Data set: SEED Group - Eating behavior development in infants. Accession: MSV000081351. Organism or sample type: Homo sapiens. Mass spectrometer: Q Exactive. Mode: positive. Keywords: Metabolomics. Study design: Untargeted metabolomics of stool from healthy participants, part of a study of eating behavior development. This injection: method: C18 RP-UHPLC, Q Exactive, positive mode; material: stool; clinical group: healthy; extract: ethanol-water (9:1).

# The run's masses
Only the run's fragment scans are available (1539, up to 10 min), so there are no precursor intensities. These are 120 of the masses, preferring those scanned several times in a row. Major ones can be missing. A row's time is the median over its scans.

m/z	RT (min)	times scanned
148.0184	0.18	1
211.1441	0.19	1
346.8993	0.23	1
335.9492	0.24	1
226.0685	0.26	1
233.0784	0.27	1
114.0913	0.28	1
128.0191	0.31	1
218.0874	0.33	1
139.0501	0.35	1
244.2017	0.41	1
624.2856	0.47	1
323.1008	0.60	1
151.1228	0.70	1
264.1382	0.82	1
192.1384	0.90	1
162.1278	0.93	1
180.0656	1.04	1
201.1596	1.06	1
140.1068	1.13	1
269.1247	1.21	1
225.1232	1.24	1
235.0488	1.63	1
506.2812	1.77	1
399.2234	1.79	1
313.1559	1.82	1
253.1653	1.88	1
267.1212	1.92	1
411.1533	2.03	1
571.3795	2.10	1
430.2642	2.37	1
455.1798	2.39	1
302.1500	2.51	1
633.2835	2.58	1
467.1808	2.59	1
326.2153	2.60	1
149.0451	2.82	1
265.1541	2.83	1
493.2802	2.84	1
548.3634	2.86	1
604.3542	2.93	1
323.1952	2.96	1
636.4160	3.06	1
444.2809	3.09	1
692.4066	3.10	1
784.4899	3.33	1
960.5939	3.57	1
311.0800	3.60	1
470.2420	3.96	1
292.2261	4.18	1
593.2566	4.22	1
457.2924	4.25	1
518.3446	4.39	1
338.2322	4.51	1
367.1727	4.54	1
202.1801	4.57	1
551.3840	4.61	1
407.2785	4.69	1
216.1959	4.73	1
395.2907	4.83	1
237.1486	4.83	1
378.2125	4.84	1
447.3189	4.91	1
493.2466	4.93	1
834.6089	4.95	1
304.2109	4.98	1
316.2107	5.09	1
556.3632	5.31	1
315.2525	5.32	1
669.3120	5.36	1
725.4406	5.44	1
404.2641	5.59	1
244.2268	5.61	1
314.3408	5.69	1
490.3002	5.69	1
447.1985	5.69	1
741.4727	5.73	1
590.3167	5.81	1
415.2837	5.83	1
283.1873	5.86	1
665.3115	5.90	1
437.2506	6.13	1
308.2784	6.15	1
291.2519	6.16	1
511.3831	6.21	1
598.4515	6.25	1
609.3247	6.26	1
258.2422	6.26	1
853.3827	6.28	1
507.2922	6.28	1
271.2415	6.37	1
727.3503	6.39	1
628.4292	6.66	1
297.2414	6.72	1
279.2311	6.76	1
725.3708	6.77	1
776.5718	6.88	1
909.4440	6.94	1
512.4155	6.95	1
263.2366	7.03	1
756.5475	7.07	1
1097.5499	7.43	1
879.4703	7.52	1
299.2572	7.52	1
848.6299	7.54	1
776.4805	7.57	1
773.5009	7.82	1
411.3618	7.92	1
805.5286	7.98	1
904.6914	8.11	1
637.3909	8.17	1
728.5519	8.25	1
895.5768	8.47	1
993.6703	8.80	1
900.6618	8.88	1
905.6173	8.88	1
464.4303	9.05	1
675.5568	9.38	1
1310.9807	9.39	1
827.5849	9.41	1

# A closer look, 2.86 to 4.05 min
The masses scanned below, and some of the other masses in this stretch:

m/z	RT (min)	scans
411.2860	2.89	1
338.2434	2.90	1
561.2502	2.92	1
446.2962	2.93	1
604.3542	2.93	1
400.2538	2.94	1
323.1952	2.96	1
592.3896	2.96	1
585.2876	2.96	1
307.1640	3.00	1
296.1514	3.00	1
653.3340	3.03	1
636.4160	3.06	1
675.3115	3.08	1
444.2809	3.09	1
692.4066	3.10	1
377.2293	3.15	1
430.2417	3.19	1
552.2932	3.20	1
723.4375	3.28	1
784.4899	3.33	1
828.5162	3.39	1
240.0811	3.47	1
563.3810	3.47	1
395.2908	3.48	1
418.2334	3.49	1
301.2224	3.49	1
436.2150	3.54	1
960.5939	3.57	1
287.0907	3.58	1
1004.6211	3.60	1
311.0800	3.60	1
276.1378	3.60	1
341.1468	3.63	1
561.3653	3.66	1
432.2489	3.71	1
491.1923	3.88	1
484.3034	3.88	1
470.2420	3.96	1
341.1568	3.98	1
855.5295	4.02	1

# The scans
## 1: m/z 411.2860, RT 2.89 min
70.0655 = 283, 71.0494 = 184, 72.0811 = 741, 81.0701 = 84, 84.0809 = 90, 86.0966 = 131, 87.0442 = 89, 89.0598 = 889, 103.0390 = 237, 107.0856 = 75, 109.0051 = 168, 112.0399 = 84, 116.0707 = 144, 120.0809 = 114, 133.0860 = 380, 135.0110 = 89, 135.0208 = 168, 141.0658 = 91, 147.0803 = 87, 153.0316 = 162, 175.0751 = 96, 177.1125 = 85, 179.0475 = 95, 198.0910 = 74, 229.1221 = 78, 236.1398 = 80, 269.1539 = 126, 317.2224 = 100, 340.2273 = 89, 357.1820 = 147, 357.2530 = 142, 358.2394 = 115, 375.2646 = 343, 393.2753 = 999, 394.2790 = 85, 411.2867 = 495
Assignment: Precursor loses H2O to 393.2753, 2 H2O to 375.2646. Tentative formulas, best first: C22H39N2O5+ 0.53. The first would be C22H38N2O5 as [M+H]+. Under C22H39N2O5+: fragments: 393.2753 C22H37N2O4+, 375.2646 C22H35N2O3+, 357.2530 C22H33N2O2+, 340.2273 C22H30NO2+, 317.2224 C19H29N2O2+, 198.0910 C13H12NO+, 175.0751 C11H11O2+, 147.0803 C10H11O+, 141.0658 C6H9N2O2+, 120.0809 C8H10N+, 116.0707 C5H10NO2+, 112.0399 C5H6NO2+, 107.0856 C8H11+, 103.0390 C4H7O3+, 87.0442 C4H7O2+, 86.0966 C5H12N+, 84.0809 C5H10N+, 81.0701 C6H9+, 72.0811 C4H10N+, 71.0494 C4H7O+, 70.0655 C4H8N+. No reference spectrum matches.

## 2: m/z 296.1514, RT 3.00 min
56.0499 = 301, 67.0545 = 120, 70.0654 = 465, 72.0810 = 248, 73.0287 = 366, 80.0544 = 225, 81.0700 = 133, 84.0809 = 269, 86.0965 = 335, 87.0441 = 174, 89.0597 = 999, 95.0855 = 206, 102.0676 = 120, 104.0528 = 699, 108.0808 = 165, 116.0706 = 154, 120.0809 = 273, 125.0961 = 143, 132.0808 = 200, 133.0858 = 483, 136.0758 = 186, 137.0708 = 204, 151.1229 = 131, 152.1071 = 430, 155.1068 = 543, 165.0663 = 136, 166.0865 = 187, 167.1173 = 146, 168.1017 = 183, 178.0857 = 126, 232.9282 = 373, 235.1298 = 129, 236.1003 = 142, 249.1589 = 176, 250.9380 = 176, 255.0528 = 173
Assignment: By mass alone: 155.1068 C9H15O2+, 152.1071 C9H14NO+, 151.1229 C9H15N2+, 137.0708 C7H9N2O+, 136.0758 C8H10NO+, 132.0808 C9H10N+, 125.0961 C8H13O+, 120.0809 C8H10N+, 116.0706 C5H10NO2+, 108.0808 C7H10N+, 95.0855 C7H11+, 89.0597 C4H9O2+, 87.0441 C4H7O2+, 86.0965 C5H12N+, 84.0809 C5H10N+, 81.0700 C6H9+, 73.0287 C3H5O2+, 72.0810 C4H10N+, 70.0654 C4H8N+, 67.0545 C5H7+, 56.0499 C3H6N+. Possible markers: 136.0758 (tyrosine immonium), 120.0809 (phenylalanine immonium), 89.0597 (polyethylene glycol unit). Tentative formulas, best first: C12H26NO5S+ 0.27. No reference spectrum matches.

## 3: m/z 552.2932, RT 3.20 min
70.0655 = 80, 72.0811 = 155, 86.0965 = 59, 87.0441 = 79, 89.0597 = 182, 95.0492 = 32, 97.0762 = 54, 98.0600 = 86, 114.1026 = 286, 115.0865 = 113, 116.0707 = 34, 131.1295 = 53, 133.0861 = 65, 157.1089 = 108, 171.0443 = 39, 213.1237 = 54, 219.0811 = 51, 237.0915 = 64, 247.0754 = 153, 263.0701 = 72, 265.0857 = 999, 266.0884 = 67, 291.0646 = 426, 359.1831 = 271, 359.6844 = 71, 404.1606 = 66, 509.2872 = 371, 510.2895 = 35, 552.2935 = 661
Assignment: Precursor loses HNCO to 509.2872. Tentative formulas, best first: C22H40F2N7O7+ 0.61; C27H42N3O9+ 0.15. The first would be C22H39F2N7O7 as [M+H]+. Under C22H40F2N7O7+: assigned ions: 509.2872 C21H39F2N6O6+, 359.1831 C14H24FN6O4+, 157.1089 C6H13N4O+, 131.1295 C5H15N4+, 115.0865 C5H11N2O+, 114.1026 C5H12N3+, 98.0600 C5H8NO+, 97.0762 C5H9N2+, 89.0597 C4H9O2+, 87.0441 C4H7O2+, 86.0965 C5H12N+, 72.0811 C4H10N+, 70.0655 C4H8N+. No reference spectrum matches.

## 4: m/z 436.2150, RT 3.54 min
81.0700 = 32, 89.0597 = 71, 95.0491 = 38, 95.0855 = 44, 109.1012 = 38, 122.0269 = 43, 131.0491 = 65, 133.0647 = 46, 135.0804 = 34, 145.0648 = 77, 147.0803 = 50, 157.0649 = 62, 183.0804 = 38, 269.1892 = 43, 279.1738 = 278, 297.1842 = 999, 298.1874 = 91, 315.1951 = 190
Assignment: Tentative composition C23H34NO5S+. (p = 0.69).
Peak formulas, by exact mass: 315.1951: C20H27O3+; 297.1842: C20H25O2+; 279.1738: C20H23O+; 269.1892: C19H25O+; 157.0649: C11H9O+; 147.0803: C10H11O+; 145.0648: C10H9O+; 133.0647: C9H9O+; 131.0491: C9H7O+; 122.0269: C3H8NO2S+; 95.0855: C7H11+

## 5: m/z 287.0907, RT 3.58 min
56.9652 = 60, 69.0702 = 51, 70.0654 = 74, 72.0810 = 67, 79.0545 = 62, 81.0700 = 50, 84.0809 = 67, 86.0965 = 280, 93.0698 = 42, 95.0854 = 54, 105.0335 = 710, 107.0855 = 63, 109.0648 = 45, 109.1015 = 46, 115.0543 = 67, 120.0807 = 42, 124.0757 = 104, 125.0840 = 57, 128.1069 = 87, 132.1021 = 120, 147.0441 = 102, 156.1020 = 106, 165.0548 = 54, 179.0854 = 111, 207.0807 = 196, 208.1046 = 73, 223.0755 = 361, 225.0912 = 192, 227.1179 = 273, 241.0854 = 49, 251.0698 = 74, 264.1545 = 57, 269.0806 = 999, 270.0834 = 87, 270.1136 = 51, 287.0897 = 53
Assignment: Precursor loses H2O to 269.0806, CH2O2 + H2O to 223.0755. By mass alone: 156.1020 C8H14NO2+, 132.1021 C6H14NO2+, 128.1069 C7H14NO+, 124.0757 C7H10NO+, 115.0543 C9H7+, 107.0855 C8H11+, 95.0854 C7H11+, 86.0965 C5H12N+, 84.0809 C5H10N+, 79.0545 C6H7+, 72.0810 C4H10N+, 70.0654 C4H8N+, 69.0702 C5H9+. Possible markers: 86.0965 (leucine or isoleucine immonium). No formula scored well. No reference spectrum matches.

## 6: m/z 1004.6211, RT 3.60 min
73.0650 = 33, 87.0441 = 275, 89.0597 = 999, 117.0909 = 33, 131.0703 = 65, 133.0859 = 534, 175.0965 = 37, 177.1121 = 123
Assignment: Likely OCCOCCOCCOCCOCCOCCOCCOCCOCCOCCOCCOCCOCCOCCOCCOCCOCCOCCOCCOCCOCCOCCO (C44H90O23, [M+NH4]+). (p = 0.75). Class: Organooxygen compounds.
Peak formulas, by exact mass: 177.1121: C8H17O4+; 131.0703: C6H11O3+; 89.0597: C4H9O2+; 87.0441: C4H7O2+
Candidates for C44H90O23 [M+NH4]+, with the chance of each: OCCOCCOCCOCCOCCOCCOCCOCCOCCOCCOCCOCCOCCOCCOCCOCCOCCOCCOCCOCCOCCOCCO, p=75%; not listed, p=25%

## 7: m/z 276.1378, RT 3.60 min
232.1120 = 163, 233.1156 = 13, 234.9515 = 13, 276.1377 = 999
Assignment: Tentative composition C19H18NO+. (p = 0.56).
Peak formulas, by exact mass: 276.1377: C19H18NO+ precursor; 232.1120: C17H14N+

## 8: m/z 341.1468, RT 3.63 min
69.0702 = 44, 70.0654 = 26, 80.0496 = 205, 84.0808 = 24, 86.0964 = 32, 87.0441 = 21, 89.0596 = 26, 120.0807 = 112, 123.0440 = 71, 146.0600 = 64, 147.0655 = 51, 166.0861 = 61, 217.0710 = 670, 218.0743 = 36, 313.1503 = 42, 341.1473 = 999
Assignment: Tentative composition C17H22N2NaO4+. A better scan would help confirm this. (p = 0.81).
Peak formulas, by exact mass: 341.1473: C17H22N2NaO4+ precursor; 217.0710: C10H12NNaO3+•; 166.0861: C9H12NO2+; 147.0655: C6H11O4+; 146.0600: C9H8NO+; 123.0440: C7H7O2+; 120.0807: C8H10N+; 86.0964: C5H12N+; 80.0496: C5H6N+; 69.0702: C5H9+

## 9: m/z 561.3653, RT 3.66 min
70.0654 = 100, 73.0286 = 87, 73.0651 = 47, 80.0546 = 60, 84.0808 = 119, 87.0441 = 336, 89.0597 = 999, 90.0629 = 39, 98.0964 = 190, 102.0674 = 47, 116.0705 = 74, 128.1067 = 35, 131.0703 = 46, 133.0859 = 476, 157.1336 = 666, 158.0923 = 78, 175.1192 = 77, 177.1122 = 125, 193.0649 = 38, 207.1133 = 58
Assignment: Tentative composition C30H49N4O6+. A better scan would help confirm this. (p = 0.64).
Peak formulas, by exact mass: 207.1133: C11H15N2O2+; 175.1192: C6H15N4O2+; 158.0923: C6H12N3O2+; 157.1336: C8H17N2O+; 131.0703: C6H11O3+; 116.0705: C5H10NO2+; 98.0964: C6H12N+; 87.0441: C4H7O2+; 84.0808: C5H10N+; 73.0651: C4H9O+; 73.0286: C3H5O2+; 70.0654: C4H8N+
Candidates for C30H48N4O6 [M+H]+, with the chance of each: CC(CCC(=O)NC(CCCNC(=N)N)C(=O)O)C1CCC2C3C(=O)CC4CC(=O)CCC4(C)C3CC(O)C12C (in silico), p=10%; not listed, p=90%

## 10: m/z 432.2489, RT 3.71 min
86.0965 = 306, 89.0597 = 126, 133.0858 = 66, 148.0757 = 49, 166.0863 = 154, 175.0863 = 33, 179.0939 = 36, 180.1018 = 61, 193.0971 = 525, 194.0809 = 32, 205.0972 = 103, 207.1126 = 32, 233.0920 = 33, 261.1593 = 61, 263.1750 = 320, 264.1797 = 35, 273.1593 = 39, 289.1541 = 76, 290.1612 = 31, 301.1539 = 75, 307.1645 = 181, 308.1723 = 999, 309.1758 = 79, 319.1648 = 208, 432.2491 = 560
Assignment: Tentative formulas, best first: C23H34N3O5+ 0.81. The first would be C23H33N3O5 as [M+H]+. Under C23H34N3O5+: fragments: 319.1648 C17H23N2O4+, 307.1645 C16H23N2O4+, 301.1539 C17H21N2O3+, 289.1541 C16H21N2O3+, 263.1750 C15H23N2O2+, 261.1593 C15H21N2O2+, 205.0972 C11H13N2O2+, 193.0971 C10H13N2O2+, 180.1018 C10H14NO2+, 166.0863 C9H12NO2+, 148.0757 C9H10NO+, 86.0965 C5H12N+. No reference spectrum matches.

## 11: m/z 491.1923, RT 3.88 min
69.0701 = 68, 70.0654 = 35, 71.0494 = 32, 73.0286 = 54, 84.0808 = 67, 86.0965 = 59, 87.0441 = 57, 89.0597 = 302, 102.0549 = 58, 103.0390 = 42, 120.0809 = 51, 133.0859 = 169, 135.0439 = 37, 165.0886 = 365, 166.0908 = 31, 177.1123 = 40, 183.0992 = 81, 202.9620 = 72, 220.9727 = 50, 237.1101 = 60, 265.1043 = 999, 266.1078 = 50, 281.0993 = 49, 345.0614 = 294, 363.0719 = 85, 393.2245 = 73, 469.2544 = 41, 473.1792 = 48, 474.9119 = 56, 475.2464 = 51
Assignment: Tentative composition C20H36NaO10S+. (p = 0.77).
Peak formulas, by exact mass: 393.2245: C20H34NaO6+; 363.0719: C12H20NaO9S+; 345.0614: C12H18NaO8S+; 281.0993: C12H18NaO6+; 237.1101: C11H18NaO4+; 220.9727: C4H6NaO7S+; 202.9620: C4H4NaO6S+; 183.0992: C8H16NaO3+; 165.0886: C8H14NaO2+; 103.0390: C4H7O3+; 89.0597: C4H9O2+; 87.0441: C4H7O2+; 73.0286: C3H5O2+; 69.0701: C5H9+

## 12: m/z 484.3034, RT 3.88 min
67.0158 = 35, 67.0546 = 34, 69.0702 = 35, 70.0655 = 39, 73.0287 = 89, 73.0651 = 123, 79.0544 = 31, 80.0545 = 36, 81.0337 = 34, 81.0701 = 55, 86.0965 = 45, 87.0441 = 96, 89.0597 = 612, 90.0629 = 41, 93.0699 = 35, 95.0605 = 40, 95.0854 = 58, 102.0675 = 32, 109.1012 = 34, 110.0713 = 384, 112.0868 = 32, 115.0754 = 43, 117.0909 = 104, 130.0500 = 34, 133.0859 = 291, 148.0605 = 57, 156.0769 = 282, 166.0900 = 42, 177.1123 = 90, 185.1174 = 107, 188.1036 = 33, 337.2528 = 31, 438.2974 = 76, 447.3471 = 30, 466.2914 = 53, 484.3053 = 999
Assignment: Precursor loses CH2O2 to 438.2974. By mass alone: 156.0769 C6H10N3O2+, 148.0605 C5H10NO4+, 130.0500 C5H8NO3+, 117.0909 C6H13O2+, 115.0754 C6H11O2+, 112.0868 C5H10N3+, 110.0713 C5H8N3+, 109.1012 C8H13+, 95.0854 C7H11+, 95.0605 C5H7N2+, 93.0699 C7H9+, 89.0597 C4H9O2+, 87.0441 C4H7O2+, 86.0965 C5H12N+, 81.0701 C6H9+, 81.0337 C5H5O+, 79.0544 C6H7+, 73.0651 C4H9O+, 73.0287 C3H5O2+, 70.0655 C4H8N+, 69.0702 C5H9+, 67.0546 C5H7+. Possible markers: 110.0713 (histidine immonium), 89.0597 (polyethylene glycol unit). Tentative formulas, best first: C24H42N3O7+ 0.18. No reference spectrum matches.

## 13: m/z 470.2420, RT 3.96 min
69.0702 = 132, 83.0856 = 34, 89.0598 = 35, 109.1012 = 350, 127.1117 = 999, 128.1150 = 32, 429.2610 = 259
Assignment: By mass alone: 127.1117 C8H15O+, 109.1012 C8H13+, 69.0702 C5H9+. No formula scored well. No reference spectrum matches.

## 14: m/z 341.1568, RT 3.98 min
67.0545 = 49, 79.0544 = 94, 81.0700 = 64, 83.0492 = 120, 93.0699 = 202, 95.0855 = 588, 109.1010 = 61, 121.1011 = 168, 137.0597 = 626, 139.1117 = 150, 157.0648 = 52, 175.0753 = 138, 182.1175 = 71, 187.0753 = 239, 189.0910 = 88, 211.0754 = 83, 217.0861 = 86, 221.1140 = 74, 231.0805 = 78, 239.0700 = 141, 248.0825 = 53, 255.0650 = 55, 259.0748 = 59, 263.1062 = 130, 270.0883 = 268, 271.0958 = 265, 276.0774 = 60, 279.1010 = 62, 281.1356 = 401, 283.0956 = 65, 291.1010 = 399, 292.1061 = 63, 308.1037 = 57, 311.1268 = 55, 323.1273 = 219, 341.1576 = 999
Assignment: C15H26NaO7+; most likely C15H26O7 as [M+Na]+. No structure assigned. A better scan would help confirm this. (p = 0.87).
Peak formulas, by exact mass: 341.1576: C15H26NaO7+ precursor; 281.1356: C13H22NaO5+; 221.1140: C11H18NaO3+; 217.0861: C13H13O3+; 189.0910: C12H13O2+; 187.0753: C12H11O2+; 175.0753: C11H11O2+; 157.0648: C11H9O+; 139.1117: C9H15O+; 137.0597: C8H9O2+; 121.1011: C9H13+; 109.1010: C8H13+; 95.0855: C7H11+; 93.0699: C7H9+; 83.0492: C5H7O+; 81.0700: C6H9+; 79.0544: C6H7+; 67.0545: C5H7+

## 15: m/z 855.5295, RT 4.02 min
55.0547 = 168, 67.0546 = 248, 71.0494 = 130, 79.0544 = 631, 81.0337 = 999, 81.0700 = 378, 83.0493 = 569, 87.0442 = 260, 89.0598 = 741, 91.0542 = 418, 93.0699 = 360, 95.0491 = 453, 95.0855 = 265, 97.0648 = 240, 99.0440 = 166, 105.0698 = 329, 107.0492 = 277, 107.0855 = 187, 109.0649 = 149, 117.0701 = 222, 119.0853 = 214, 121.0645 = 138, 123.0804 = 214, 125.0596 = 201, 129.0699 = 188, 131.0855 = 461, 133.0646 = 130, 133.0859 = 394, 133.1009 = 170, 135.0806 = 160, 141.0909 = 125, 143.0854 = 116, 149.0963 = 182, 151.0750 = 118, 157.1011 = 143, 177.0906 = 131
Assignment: By mass alone: 157.1011 C12H13+, 149.0963 C10H13O+, 143.0854 C11H11+, 141.0909 C8H13O2+, 135.0806 C9H11O+, 131.0855 C10H11+, 129.0699 C10H9+, 125.0596 C7H9O2+, 123.0804 C8H11O+, 119.0853 C9H11+, 117.0701 C9H9+, 109.0649 C7H9O+, 107.0855 C8H11+, 107.0492 C7H7O+, 105.0698 C8H9+, 99.0440 C5H7O2+, 97.0648 C6H9O+, 95.0855 C7H11+, 95.0491 C6H7O+, 93.0699 C7H9+, 91.0542 C7H7+, 89.0598 C4H9O2+, 87.0442 C4H7O2+, 83.0493 C5H7O+, 81.0700 C6H9+, 81.0337 C5H5O+, 79.0544 C6H7+, 71.0494 C4H7O+, 67.0546 C5H7+, 55.0547 C4H7+. Possible markers: 91.0542 (benzyl or tropylium), 89.0598 (polyethylene glycol unit). No formula scored well. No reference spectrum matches.

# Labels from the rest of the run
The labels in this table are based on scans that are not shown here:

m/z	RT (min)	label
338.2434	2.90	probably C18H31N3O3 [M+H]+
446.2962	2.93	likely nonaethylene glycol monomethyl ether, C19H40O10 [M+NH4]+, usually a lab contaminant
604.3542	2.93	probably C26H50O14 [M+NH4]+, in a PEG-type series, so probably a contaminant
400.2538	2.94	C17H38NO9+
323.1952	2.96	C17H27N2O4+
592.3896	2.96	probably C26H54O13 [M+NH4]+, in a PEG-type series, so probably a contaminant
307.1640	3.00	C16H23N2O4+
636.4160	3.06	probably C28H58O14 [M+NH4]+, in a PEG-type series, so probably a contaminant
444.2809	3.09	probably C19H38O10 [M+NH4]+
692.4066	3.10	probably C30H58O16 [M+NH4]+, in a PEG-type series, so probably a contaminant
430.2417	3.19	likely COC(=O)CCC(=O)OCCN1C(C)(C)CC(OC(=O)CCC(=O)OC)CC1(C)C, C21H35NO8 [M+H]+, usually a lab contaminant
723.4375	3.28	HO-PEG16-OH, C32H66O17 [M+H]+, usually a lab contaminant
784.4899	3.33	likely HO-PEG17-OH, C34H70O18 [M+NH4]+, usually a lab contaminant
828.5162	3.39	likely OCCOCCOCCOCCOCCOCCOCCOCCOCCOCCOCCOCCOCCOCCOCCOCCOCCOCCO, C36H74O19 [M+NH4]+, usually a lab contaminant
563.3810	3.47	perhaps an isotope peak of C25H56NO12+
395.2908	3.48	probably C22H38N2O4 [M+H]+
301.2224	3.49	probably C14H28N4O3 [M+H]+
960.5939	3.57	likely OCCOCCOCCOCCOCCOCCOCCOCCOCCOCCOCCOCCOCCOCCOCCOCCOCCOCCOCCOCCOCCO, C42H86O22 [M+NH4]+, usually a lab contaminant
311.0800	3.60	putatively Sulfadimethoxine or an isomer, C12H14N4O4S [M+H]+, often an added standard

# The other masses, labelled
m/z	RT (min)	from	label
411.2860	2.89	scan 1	no label
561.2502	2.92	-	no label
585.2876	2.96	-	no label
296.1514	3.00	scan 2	no label
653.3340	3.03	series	likely a PEG-type polymer or detergent, one of a series with steps of C2H4O
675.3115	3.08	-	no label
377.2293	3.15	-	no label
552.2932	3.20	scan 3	no label
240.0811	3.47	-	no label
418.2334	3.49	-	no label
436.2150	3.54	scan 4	tentatively C23H34NO5S+
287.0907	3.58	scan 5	no label
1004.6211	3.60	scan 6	likely OCCOCCOCCOCCOCCOCCOCCOCCOCCOCCOCCOCCOCCOCCOCCOCCOCCOCCOCCOCCOCCOCCO, C44H90O23 [M+NH4]+, usually a lab contaminant
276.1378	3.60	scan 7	tentatively C19H18NO+
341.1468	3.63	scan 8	tentatively C17H22N2NaO4+
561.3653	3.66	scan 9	tentatively C30H49N4O6+
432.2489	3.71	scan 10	no label
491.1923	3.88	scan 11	tentatively C20H36NaO10S+
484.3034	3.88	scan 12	no label
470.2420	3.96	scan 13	no label
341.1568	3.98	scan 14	probably C15H26O7 [M+Na]+
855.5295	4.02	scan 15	no label